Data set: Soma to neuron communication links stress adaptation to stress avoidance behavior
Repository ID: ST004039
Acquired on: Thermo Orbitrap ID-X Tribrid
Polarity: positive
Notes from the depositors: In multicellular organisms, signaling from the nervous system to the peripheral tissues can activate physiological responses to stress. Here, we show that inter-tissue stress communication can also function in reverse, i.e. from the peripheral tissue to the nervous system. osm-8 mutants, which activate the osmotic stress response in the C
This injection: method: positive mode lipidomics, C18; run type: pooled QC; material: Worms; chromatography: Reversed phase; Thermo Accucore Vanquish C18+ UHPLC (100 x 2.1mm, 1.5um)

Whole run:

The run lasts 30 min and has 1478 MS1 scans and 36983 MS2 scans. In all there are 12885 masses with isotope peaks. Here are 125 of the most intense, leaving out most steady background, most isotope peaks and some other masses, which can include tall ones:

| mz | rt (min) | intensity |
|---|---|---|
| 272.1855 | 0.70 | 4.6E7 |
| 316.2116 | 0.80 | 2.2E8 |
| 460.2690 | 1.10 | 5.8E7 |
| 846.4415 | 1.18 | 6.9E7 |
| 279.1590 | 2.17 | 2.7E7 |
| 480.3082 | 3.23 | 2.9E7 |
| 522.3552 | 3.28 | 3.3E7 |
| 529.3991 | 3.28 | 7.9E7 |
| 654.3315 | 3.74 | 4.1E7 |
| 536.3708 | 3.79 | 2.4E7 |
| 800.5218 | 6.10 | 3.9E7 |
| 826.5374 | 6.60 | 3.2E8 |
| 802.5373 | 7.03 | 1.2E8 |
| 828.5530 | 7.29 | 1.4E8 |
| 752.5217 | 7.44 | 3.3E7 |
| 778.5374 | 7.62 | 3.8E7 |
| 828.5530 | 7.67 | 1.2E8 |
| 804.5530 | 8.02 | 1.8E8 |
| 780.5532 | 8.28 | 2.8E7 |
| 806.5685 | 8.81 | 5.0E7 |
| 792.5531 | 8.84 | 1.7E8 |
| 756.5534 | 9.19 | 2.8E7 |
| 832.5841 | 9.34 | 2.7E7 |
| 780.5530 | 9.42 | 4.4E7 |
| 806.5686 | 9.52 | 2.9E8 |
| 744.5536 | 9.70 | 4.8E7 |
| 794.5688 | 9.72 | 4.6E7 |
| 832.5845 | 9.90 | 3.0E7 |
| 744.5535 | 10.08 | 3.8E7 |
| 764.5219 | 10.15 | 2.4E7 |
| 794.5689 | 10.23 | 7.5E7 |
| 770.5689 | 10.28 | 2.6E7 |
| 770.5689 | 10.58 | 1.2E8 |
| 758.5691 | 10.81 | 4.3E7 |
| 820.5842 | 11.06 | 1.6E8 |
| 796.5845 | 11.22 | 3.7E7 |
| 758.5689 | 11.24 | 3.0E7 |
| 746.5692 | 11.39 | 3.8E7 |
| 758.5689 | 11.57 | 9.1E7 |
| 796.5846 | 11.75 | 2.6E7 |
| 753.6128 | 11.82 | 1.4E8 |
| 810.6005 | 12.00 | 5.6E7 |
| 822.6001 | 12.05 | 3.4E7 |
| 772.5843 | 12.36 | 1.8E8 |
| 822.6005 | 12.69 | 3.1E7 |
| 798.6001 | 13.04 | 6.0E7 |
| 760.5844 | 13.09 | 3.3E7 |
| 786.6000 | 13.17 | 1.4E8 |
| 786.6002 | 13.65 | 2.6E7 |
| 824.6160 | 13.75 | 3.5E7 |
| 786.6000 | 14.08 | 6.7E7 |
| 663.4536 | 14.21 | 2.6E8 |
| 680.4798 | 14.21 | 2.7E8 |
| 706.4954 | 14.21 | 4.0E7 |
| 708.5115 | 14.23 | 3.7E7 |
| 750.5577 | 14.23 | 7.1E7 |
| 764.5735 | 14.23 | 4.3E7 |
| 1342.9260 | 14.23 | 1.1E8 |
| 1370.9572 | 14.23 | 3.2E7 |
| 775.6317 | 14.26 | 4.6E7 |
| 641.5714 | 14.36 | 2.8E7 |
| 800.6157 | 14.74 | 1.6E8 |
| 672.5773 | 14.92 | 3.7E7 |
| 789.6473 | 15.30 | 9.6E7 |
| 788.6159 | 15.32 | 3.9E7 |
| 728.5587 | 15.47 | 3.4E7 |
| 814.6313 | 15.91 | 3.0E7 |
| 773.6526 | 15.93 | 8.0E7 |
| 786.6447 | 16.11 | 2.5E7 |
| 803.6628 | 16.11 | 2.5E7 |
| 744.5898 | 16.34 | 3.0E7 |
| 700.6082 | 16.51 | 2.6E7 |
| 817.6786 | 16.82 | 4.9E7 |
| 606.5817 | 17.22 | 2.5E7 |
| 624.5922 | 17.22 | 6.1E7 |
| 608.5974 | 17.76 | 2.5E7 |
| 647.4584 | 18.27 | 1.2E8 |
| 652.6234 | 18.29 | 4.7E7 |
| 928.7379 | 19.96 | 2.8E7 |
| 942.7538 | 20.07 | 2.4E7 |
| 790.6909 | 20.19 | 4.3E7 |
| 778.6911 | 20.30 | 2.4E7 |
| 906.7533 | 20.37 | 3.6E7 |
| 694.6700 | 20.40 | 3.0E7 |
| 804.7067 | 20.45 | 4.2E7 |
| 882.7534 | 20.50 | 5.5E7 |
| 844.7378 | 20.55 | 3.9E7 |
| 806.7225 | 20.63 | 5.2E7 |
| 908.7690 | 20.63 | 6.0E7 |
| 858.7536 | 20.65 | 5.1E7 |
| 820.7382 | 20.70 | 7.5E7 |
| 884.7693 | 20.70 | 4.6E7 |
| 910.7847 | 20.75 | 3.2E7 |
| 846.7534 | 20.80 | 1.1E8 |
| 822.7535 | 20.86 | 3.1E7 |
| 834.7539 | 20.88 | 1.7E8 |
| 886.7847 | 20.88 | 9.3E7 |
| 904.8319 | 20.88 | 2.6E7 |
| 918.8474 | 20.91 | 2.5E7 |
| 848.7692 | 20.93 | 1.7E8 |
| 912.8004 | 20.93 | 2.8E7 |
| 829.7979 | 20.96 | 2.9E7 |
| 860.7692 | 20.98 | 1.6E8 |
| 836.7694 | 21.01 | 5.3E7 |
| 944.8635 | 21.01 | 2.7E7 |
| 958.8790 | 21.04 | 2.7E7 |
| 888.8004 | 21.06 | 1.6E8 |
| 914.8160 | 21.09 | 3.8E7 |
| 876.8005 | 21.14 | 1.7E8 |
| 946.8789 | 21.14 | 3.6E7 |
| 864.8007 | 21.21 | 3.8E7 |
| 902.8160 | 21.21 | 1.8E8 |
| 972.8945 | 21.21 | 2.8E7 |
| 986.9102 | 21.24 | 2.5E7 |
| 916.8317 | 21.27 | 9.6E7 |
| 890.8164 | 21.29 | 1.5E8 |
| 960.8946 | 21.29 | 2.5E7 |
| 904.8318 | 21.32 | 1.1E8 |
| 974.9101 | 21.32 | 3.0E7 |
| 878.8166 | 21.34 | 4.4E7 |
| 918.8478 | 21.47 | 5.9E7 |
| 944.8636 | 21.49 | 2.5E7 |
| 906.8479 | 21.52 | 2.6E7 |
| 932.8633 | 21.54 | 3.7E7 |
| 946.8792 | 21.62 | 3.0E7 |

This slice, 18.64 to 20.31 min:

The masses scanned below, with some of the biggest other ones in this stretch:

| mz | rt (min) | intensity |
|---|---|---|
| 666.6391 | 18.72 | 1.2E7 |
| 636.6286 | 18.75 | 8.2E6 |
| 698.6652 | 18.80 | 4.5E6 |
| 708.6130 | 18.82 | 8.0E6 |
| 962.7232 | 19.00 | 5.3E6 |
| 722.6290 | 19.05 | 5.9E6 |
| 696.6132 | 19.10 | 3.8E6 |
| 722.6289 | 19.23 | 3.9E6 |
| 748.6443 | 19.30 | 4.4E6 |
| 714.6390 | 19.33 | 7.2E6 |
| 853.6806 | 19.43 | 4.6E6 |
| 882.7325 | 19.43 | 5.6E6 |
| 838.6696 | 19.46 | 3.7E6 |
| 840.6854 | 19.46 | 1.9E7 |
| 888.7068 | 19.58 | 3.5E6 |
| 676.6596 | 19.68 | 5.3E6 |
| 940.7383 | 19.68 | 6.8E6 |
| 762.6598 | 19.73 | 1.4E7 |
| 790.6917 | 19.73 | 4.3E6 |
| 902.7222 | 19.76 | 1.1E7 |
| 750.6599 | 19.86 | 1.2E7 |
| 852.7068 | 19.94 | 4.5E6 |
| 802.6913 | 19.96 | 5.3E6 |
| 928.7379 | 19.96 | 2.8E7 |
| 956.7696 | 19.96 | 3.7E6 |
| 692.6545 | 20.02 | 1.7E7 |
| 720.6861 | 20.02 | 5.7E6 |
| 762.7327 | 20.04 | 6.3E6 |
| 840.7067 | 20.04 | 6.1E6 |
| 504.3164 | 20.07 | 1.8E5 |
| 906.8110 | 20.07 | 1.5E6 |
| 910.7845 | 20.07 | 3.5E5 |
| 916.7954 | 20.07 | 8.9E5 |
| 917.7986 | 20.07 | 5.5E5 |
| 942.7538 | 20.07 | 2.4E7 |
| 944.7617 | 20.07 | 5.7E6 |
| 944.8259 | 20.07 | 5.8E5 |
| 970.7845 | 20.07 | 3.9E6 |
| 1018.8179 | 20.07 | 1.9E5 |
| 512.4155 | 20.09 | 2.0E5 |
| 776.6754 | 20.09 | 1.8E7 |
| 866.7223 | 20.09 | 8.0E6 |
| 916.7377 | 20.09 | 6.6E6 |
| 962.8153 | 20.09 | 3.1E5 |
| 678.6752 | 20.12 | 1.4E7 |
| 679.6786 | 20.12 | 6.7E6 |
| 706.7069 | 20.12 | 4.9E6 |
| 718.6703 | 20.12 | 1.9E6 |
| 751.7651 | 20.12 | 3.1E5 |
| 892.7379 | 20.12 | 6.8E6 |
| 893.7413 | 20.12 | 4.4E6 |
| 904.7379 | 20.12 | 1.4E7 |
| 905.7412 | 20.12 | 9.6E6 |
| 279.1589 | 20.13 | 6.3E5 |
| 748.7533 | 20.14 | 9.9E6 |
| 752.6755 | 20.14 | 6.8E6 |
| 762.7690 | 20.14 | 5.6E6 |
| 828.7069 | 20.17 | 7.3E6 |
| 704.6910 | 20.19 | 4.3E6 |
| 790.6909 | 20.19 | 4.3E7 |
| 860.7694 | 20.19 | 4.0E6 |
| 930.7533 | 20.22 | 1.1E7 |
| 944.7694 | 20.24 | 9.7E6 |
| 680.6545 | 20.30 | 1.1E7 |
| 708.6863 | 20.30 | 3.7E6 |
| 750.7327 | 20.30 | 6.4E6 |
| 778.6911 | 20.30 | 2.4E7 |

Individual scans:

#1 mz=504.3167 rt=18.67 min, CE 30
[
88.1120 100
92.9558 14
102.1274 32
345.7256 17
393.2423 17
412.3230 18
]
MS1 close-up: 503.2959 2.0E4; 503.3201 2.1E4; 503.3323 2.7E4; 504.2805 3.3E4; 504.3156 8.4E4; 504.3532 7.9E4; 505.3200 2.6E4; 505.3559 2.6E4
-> Low-mass fragments fit 102.1274 C6H16N+, 88.1120 C5H14N+. Formula: undetermined. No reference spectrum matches. The spectrum may be mixed.

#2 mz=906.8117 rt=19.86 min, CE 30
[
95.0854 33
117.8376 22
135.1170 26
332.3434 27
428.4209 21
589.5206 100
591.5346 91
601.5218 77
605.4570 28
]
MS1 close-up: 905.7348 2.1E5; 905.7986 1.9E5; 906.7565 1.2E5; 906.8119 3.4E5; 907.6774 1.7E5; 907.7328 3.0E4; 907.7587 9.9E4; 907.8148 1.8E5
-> The ion is C56H108NO7+. A better scan would help confirm this.

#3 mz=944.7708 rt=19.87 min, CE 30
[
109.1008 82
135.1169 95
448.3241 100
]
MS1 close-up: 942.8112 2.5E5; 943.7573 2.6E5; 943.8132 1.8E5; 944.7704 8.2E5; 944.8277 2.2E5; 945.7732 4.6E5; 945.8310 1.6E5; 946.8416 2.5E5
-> Best ion formula, uncertain: C61H102NO6+. A better scan would help confirm this. Estimated probability 0.74.
Fragment ions:
- 109.1008: C8H13+
- 135.1169: C10H15+

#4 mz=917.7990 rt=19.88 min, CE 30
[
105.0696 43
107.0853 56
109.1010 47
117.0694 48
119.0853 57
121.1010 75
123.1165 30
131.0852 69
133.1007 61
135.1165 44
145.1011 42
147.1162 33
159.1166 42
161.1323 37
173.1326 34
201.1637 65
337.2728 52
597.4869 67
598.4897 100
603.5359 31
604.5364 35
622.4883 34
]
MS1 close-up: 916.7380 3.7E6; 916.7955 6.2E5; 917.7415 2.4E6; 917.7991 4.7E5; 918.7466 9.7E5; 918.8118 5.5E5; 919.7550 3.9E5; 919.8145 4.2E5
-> Best ion formula, uncertain: C57H106NO7+. What was isolated is the M+1 isotope of that ion. Estimated probability 0.71. The spectrum may be mixed.

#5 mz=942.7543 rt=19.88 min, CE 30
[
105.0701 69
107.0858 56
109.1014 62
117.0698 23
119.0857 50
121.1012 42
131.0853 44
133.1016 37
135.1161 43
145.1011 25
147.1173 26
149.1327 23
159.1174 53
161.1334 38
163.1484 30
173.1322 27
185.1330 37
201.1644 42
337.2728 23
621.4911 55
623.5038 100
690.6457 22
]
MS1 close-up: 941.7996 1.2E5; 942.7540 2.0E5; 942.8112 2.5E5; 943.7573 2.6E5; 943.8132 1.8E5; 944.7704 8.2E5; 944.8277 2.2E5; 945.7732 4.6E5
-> Best ion formula, uncertain: C61H100NO6+. The spectrum may be mixed.
Fragment ions:
- 105.0701: C8H9+
- 107.0858: C8H11+
- 109.1014: C8H13+
- 117.0698: C9H9+
- 119.0857: C9H11+
- 121.1012: C9H13+
- 131.0853: C10H11+
- 133.1016: C10H13+
- 135.1161: C10H15+
- 145.1011: C11H13+
- 147.1173: C11H15+
- 149.1327: C11H17+
- 159.1174: C12H15+
- 163.1484: C12H19+
- 173.1322: C13H17+
- 185.1330: C14H17+
- 201.1644: C15H21+
- 337.2728: C21H37O3+
- 623.5038: C41H67O4+

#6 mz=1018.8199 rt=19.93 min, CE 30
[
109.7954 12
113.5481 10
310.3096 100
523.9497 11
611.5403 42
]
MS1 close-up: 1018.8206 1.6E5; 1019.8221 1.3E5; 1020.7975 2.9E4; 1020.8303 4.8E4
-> Likely formula C61H112NO8P ([M+H]+, ion C61H113NO8P+). Estimated probability 0.72.
Fragment ions:
- 310.3096: C20H40NO+
- 611.5403: C41H71O3+
Structure candidates for C61H112NO8P [M+H]+, most likely first:
- 0.04 CCC=CCC=CCC=CCC=CCC=CCCCCCCCCCCCCCCCCCCCCCC(=O)OCC(O)COP(=O)(O)OCCNC(=O)CCCCCCCCCCCCCCCCC
- 0.04 CCCCCC=CCC=CCC=CCC=CCC=CCCCCCCCCCCCCCCCCCCC(=O)OCC(O)COP(=O)(O)OCCNC(=O)CCCCCCCCCCCCCCCCC
- 0.03 CCC=CCC=CCC=CCC=CCCCCC(=O)OC(COC=CCCCCCCCCCCCCCCCCCC)COP(=O)(O)OCCNC(=O)CCCCCCCCCCCCCCCCC
- 0.89 none of these

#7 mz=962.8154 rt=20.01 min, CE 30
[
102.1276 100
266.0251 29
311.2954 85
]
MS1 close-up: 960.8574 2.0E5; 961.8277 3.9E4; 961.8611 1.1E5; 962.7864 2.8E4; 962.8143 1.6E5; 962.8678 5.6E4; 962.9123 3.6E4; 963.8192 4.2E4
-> Best ion formula, uncertain: C62H108NO6+. A better scan would help confirm this.

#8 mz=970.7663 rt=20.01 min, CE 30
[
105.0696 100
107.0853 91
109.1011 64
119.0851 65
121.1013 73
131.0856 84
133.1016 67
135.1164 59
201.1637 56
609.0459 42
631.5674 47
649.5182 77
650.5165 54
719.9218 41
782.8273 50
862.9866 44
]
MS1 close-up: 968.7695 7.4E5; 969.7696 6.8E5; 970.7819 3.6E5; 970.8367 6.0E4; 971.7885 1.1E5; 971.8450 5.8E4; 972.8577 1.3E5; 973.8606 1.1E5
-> Best ion formula, uncertain: C57H105NNaO9+. Another ion of the same compound would help confirm this. Estimated probability 0.85.
Fragment ions:
- 105.0696: C8H9+
- 107.0853: C8H11+
- 109.1011: C8H13+
- 119.0851: C9H11+
- 121.1013: C9H13+
- 131.0856: C10H11+
- 133.1016: C10H13+
- 135.1164: C10H15+
- 201.1637: C15H21+

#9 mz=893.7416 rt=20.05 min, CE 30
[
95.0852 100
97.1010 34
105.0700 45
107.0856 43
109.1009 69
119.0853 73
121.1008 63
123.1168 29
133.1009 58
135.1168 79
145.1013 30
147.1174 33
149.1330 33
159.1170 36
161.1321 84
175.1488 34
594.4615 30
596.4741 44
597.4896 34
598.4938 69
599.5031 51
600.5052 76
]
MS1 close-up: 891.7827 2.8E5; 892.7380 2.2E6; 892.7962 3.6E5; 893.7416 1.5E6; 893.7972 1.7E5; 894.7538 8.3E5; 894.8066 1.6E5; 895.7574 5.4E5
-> The ion is C57H98NO6+. Estimated probability 0.97. Class: Glycerolipids. What was isolated is the M+1 isotope of that ion.

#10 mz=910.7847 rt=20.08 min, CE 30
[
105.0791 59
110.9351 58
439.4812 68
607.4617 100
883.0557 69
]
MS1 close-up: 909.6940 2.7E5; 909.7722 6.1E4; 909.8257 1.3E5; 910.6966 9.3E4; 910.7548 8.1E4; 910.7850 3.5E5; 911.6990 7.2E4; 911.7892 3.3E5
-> Best ion formula, uncertain: C58H104NO6+. A better scan would help confirm this.

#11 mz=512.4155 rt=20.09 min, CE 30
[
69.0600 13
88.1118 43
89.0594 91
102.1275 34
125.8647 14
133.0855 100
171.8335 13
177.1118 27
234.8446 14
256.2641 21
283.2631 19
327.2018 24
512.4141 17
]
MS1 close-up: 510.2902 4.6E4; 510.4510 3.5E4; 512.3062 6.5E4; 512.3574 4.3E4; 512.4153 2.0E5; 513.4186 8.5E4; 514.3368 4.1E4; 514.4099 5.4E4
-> The ion is C26H58NO8+. Estimated probability 0.99.
Fragment ions:
- 89.0594: C4H9O2+
- 133.0855: C6H13O3+
- 177.1118: C8H17O4+
- 512.4141: C26H58NO8+ (precursor)

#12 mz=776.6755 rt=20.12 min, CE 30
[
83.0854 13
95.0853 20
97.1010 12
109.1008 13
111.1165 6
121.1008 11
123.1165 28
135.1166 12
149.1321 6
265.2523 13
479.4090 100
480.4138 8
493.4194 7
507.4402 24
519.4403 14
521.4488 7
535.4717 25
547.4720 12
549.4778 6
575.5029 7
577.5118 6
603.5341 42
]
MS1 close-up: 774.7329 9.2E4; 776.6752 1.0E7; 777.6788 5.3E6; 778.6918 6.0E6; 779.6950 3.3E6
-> Best ion formula, uncertain: C48H90NO6+.
Fragment ions:
- 83.0854: C6H11+
- 95.0853: C7H11+
- 97.1010: C7H13+
- 109.1008: C8H13+
- 111.1165: C8H15+
- 121.1008: C9H13+
- 123.1165: C9H15+
- 135.1166: C10H15+
- 149.1321: C11H17+
- 265.2523: C18H33O+
- 479.4090: C30H55O4+
- 507.4402: C32H59O4+
- 519.4403: C33H59O4+
- 535.4717: C34H63O4+
- 547.4720: C35H63O4+
- 575.5029: C37H67O4+
- 603.5341: C39H71O4+ loss of C9H19NO2

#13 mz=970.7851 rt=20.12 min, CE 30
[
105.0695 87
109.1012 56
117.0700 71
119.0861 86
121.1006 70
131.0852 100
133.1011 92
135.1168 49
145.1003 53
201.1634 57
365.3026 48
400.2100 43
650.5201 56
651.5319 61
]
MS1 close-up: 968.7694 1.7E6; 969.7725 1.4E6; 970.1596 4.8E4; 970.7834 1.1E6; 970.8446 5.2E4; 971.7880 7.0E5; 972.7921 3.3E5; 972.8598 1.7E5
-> The ion is C63H104NO6+. Estimated probability 0.99.
Fragment ions:
- 105.0695: C8H9+
- 109.1012: C8H13+
- 117.0700: C9H9+
- 119.0861: C9H11+
- 121.1006: C9H13+
- 131.0852: C10H11+
- 133.1011: C10H13+
- 135.1168: C10H15+
- 145.1003: C11H13+
- 201.1634: C15H21+
- 400.2100: C23H30NO5+
- 651.5319: C43H71O4+

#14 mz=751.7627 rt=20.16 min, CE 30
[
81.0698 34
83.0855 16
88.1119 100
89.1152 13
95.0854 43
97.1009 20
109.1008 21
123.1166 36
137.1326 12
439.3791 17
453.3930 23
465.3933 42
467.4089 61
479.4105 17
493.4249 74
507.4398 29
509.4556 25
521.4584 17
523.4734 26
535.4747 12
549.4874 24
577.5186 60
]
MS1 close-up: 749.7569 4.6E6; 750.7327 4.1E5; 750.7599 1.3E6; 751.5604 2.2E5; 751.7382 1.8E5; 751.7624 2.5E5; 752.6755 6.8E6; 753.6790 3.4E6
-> Low-mass fragments fit 137.1326 C10H17+, 123.1166 C9H15+, 109.1008 C8H13+, 97.1009 C7H13+, 95.0854 C7H11+, 88.1119 C5H14N+, 83.0855 C6H11+, 81.0698 C6H9+. Formula: undetermined. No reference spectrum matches. The spectrum may be mixed.

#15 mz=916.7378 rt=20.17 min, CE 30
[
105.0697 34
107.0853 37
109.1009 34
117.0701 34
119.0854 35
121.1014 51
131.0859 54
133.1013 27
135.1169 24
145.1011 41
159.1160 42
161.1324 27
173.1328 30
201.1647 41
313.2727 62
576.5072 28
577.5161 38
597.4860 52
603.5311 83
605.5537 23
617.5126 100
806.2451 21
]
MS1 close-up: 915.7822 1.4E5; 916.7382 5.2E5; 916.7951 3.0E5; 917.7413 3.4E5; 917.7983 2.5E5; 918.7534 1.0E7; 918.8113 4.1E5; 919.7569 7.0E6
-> Best ion formula, uncertain: C59H98NO6+.
Fragment ions:
- 105.0697: C8H9+
- 107.0853: C8H11+
- 109.1009: C8H13+
- 117.0701: C9H9+
- 119.0854: C9H11+
- 121.1014: C9H13+
- 131.0859: C10H11+
- 133.1013: C10H13+
- 135.1169: C10H15+
- 145.1011: C11H13+
- 159.1160: C12H15+
- 161.1324: C12H17+
- 173.1328: C13H17+
- 313.2727: C19H37O3+
- 597.4860: C39H65O4+
- 617.5126: C39H69O5+

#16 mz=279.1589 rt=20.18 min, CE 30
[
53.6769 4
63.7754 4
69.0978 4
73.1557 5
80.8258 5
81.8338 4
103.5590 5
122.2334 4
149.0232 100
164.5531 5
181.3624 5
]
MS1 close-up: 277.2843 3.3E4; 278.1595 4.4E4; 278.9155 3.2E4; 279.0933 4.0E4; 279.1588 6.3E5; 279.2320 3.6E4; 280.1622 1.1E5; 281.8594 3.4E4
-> The ion is C16H23O4+. Estimated probability 0.98. Class: Benzene and substituted derivatives. A better scan would help confirm this.
Fragment ions:
- 149.0232: C8H5O3+ loss of C8H18O
Structure candidates for C16H22O4 [M+H]+, most likely first:
- 0.29 Dibutyl phthalate, CCCCOC(=O)c1ccccc1C(=O)OCCCC
- 0.08 Diisobutyl phthalate, CC(C)COC(=O)c1ccccc1C(=O)OCC(C)C
- 0.05 Octyl hydrogen phthalate, CCCCCCCCOC(=O)c1ccccc1C(=O)O
- 0.58 none of these

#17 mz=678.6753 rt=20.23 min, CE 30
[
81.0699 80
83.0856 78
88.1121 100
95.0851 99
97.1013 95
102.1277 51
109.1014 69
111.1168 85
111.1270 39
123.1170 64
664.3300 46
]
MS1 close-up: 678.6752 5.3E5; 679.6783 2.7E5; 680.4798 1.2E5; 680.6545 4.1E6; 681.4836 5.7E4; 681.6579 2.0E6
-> Best ion formula, uncertain: C44H88NO3+. Estimated probability 0.81.
Fragment ions:
- 81.0699: C6H9+
- 83.0856: C6H11+
- 95.0851: C7H11+
- 97.1013: C7H13+
- 109.1014: C8H13+
- 111.1168: C8H15+
- 123.1170: C9H15+

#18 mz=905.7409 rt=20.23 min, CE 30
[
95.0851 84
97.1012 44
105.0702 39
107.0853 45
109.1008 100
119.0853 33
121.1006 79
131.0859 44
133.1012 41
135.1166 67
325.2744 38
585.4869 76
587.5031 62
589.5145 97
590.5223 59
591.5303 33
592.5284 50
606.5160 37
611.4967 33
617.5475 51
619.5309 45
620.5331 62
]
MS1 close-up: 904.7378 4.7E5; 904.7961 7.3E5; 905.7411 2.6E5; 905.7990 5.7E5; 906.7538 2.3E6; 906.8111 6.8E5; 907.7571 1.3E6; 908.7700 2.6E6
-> The ion is C58H98NO6+. What was isolated is the M+1 isotope of that ion. Estimated probability 0.98. The spectrum may be mixed.

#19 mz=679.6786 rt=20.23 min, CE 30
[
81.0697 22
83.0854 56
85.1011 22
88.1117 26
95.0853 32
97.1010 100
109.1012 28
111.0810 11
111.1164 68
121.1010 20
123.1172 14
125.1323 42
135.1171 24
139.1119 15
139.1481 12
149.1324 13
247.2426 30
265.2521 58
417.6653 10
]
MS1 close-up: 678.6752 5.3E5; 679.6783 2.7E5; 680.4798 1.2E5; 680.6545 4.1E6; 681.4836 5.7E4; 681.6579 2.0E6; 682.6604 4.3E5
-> The ion is C44H88NO3+. What was isolated is the M+1 isotope of that ion. Estimated probability 0.94.

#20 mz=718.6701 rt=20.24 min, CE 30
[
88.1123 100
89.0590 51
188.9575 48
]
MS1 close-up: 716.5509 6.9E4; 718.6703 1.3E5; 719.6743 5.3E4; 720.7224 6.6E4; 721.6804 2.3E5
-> The ion is C46H88NO4+. A better scan would help confirm this. Estimated probability 0.96.

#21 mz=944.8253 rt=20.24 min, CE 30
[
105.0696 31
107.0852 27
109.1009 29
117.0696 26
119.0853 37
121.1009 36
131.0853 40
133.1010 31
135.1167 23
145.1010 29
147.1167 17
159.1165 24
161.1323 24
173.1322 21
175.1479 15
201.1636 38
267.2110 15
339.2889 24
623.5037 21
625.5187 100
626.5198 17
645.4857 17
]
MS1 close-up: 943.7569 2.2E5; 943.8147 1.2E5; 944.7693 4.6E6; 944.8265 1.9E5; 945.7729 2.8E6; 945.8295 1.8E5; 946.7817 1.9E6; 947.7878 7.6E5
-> Low-mass fragments fit 173.1322 C13H17+, 161.1323 C12H17+, 159.1165 C12H15+, 147.1167 C11H15+, 145.1010 C11H13+, 135.1167 C10H15+, 133.1010 C10H13+, 131.0853 C10H11+, 121.1009 C9H13+, 119.0853 C9H11+, 117.0696 C9H9+, 109.1009 C8H13+, 107.0852 C8H11+, 105.0696 C8H9+. Formula: undetermined. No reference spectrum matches. The spectrum may be mixed.

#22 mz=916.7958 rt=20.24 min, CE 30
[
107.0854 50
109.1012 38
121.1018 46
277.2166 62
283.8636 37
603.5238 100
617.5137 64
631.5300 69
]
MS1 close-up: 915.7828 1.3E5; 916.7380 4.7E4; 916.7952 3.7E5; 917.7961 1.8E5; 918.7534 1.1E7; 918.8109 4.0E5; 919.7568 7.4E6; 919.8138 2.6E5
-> Best ion formula, uncertain: C57H106NO7+. Estimated probability 0.55.
Fragment ions:
- 107.0854: C8H11+
- 109.1012: C8H13+
- 121.1018: C9H13+
- 277.2166: C18H29O2+
- 617.5137: C39H69O5+
- 631.5300: C40H71O5+

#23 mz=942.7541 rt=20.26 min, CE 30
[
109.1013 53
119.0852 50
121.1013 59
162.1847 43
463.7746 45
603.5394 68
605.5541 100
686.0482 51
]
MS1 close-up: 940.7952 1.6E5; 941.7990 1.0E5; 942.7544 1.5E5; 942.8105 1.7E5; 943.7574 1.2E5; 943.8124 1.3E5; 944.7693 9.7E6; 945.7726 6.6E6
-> Best ion formula, uncertain: C61H100NO6+. The spectrum may be mixed.

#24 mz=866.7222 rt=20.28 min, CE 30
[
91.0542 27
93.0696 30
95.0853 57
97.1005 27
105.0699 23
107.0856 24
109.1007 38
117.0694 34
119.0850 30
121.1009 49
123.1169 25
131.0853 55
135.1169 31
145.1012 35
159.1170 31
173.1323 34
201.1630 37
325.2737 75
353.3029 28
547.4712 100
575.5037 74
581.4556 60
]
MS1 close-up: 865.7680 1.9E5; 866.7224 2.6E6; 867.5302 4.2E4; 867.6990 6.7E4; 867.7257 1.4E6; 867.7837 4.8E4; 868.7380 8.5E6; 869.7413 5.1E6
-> triacylglycerol; TG 52:7; C55H92O6; [M+NH4]+.
Fragment ions:
- 91.0542: C7H7+
- 93.0696: C7H9+
- 95.0853: C7H11+
- 97.1005: C7H13+
- 105.0699: C8H9+
- 107.0856: C8H11+
- 109.1007: C8H13+
- 117.0694: C9H9+
- 119.0850: C9H11+
- 121.1009: C9H13+
- 123.1169: C9H15+
- 131.0853: C10H11+
- 135.1169: C10H15+
- 145.1012: C11H13+
- 159.1170: C12H15+
- 173.1323: C13H17+
- 201.1630: C15H21+
- 325.2737: C20H37O3+
- 547.4712: C35H63O4+
- 575.5037: C37H67O4+
- 581.4556: C38H61O4+

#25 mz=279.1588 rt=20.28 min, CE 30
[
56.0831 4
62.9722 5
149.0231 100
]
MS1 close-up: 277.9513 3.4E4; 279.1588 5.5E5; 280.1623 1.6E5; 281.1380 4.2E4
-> Likely formula C16H22O4 ([M+H]+, ion C16H23O4+). Estimated probability 0.72. Class: Benzene and substituted derivatives.
Fragment ions:
- 149.0231: C8H5O3+ loss of C8H18O
Structure candidates for C16H22O4 [M+H]+, most likely first:
- 0.26 Dibutyl phthalate, CCCCOC(=O)c1ccccc1C(=O)OCCCC
- 0.06 Octyl hydrogen phthalate, CCCCCCCCOC(=O)c1ccccc1C(=O)O
- 0.05 Diisobutyl phthalate, CC(C)COC(=O)c1ccccc1C(=O)OCC(C)C
- 0.63 none of these

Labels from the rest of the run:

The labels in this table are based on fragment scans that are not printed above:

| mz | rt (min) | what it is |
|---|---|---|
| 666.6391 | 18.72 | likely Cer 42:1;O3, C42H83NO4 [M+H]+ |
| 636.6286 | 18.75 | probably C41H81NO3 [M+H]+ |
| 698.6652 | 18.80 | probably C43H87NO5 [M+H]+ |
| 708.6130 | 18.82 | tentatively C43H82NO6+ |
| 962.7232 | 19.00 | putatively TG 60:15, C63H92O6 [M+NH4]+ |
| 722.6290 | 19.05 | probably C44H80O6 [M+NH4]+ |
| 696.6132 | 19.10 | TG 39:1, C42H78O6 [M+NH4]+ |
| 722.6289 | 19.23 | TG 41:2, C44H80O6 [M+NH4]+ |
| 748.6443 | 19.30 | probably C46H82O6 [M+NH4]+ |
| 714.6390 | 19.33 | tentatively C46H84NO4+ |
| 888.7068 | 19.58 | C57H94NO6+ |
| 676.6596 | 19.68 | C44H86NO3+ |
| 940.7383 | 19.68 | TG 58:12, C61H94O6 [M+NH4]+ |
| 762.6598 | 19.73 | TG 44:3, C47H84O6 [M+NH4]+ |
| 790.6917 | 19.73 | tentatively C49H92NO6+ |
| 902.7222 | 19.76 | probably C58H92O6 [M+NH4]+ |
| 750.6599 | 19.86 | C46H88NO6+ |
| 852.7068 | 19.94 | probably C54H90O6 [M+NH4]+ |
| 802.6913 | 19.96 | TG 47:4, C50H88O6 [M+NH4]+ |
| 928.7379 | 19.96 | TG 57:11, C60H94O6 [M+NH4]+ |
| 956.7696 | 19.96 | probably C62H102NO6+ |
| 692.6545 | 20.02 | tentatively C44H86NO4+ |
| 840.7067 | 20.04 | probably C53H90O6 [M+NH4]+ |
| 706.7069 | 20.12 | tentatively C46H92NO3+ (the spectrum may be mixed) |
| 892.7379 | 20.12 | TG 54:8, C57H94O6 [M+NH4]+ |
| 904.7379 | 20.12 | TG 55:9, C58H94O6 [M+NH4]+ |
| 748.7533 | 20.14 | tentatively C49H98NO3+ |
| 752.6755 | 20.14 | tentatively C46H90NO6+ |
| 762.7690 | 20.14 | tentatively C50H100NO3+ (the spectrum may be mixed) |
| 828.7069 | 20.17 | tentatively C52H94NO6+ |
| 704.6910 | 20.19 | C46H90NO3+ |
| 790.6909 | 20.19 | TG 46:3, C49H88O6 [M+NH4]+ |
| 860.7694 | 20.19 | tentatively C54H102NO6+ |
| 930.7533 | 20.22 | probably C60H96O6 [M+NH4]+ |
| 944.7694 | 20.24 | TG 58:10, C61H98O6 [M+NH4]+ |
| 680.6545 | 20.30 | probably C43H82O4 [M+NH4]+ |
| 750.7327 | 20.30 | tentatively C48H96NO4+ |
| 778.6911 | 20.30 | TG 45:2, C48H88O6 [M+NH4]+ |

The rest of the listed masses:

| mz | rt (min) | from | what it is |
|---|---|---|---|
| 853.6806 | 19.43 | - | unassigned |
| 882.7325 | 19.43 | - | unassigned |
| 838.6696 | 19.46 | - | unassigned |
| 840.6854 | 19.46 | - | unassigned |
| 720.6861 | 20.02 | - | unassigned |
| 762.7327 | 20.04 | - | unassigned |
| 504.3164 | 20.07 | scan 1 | unassigned |
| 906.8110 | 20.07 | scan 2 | probably C56H108NO7+ |
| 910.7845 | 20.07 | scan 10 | tentatively C58H104NO6+ |
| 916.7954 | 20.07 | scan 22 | tentatively C57H106NO7+ |
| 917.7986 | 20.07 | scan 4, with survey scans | probably an isotope peak of 916.7954 |
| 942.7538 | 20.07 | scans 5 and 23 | tentatively C61H100NO6+ (the spectrum may be mixed) |
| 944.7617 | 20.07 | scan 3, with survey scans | probably an isotope peak of 942.7538, and not the ion that its scan alone suggests |
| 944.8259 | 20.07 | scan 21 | unassigned |
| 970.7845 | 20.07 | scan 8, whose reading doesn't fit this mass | unassigned |
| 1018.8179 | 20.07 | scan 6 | probably C61H112NO8P [M+H]+ |
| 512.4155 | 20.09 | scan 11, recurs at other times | C26H58NO8+ (perhaps background, or a peak's tail) |
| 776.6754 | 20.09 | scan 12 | tentatively C48H90NO6+ |
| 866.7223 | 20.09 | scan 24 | TG 52:7, C55H92O6 [M+NH4]+ |
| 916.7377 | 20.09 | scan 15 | tentatively C59H98NO6+ |
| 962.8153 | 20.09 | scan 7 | tentatively C62H108NO6+ |
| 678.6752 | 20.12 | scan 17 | tentatively C44H88NO3+ |
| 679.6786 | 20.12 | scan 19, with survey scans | probably an isotope peak of 678.6752 |
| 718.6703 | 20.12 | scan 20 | probably C46H88NO4+ |
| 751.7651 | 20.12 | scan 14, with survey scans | probably an isotope peak of 748.7533 |
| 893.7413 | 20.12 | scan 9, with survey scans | probably an isotope peak of 892.7379 |
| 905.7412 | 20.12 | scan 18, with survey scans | probably an isotope peak of 904.7379 |
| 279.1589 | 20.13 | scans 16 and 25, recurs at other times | probably C16H22O4 [M+H]+ (perhaps background, or a peak's tail) |
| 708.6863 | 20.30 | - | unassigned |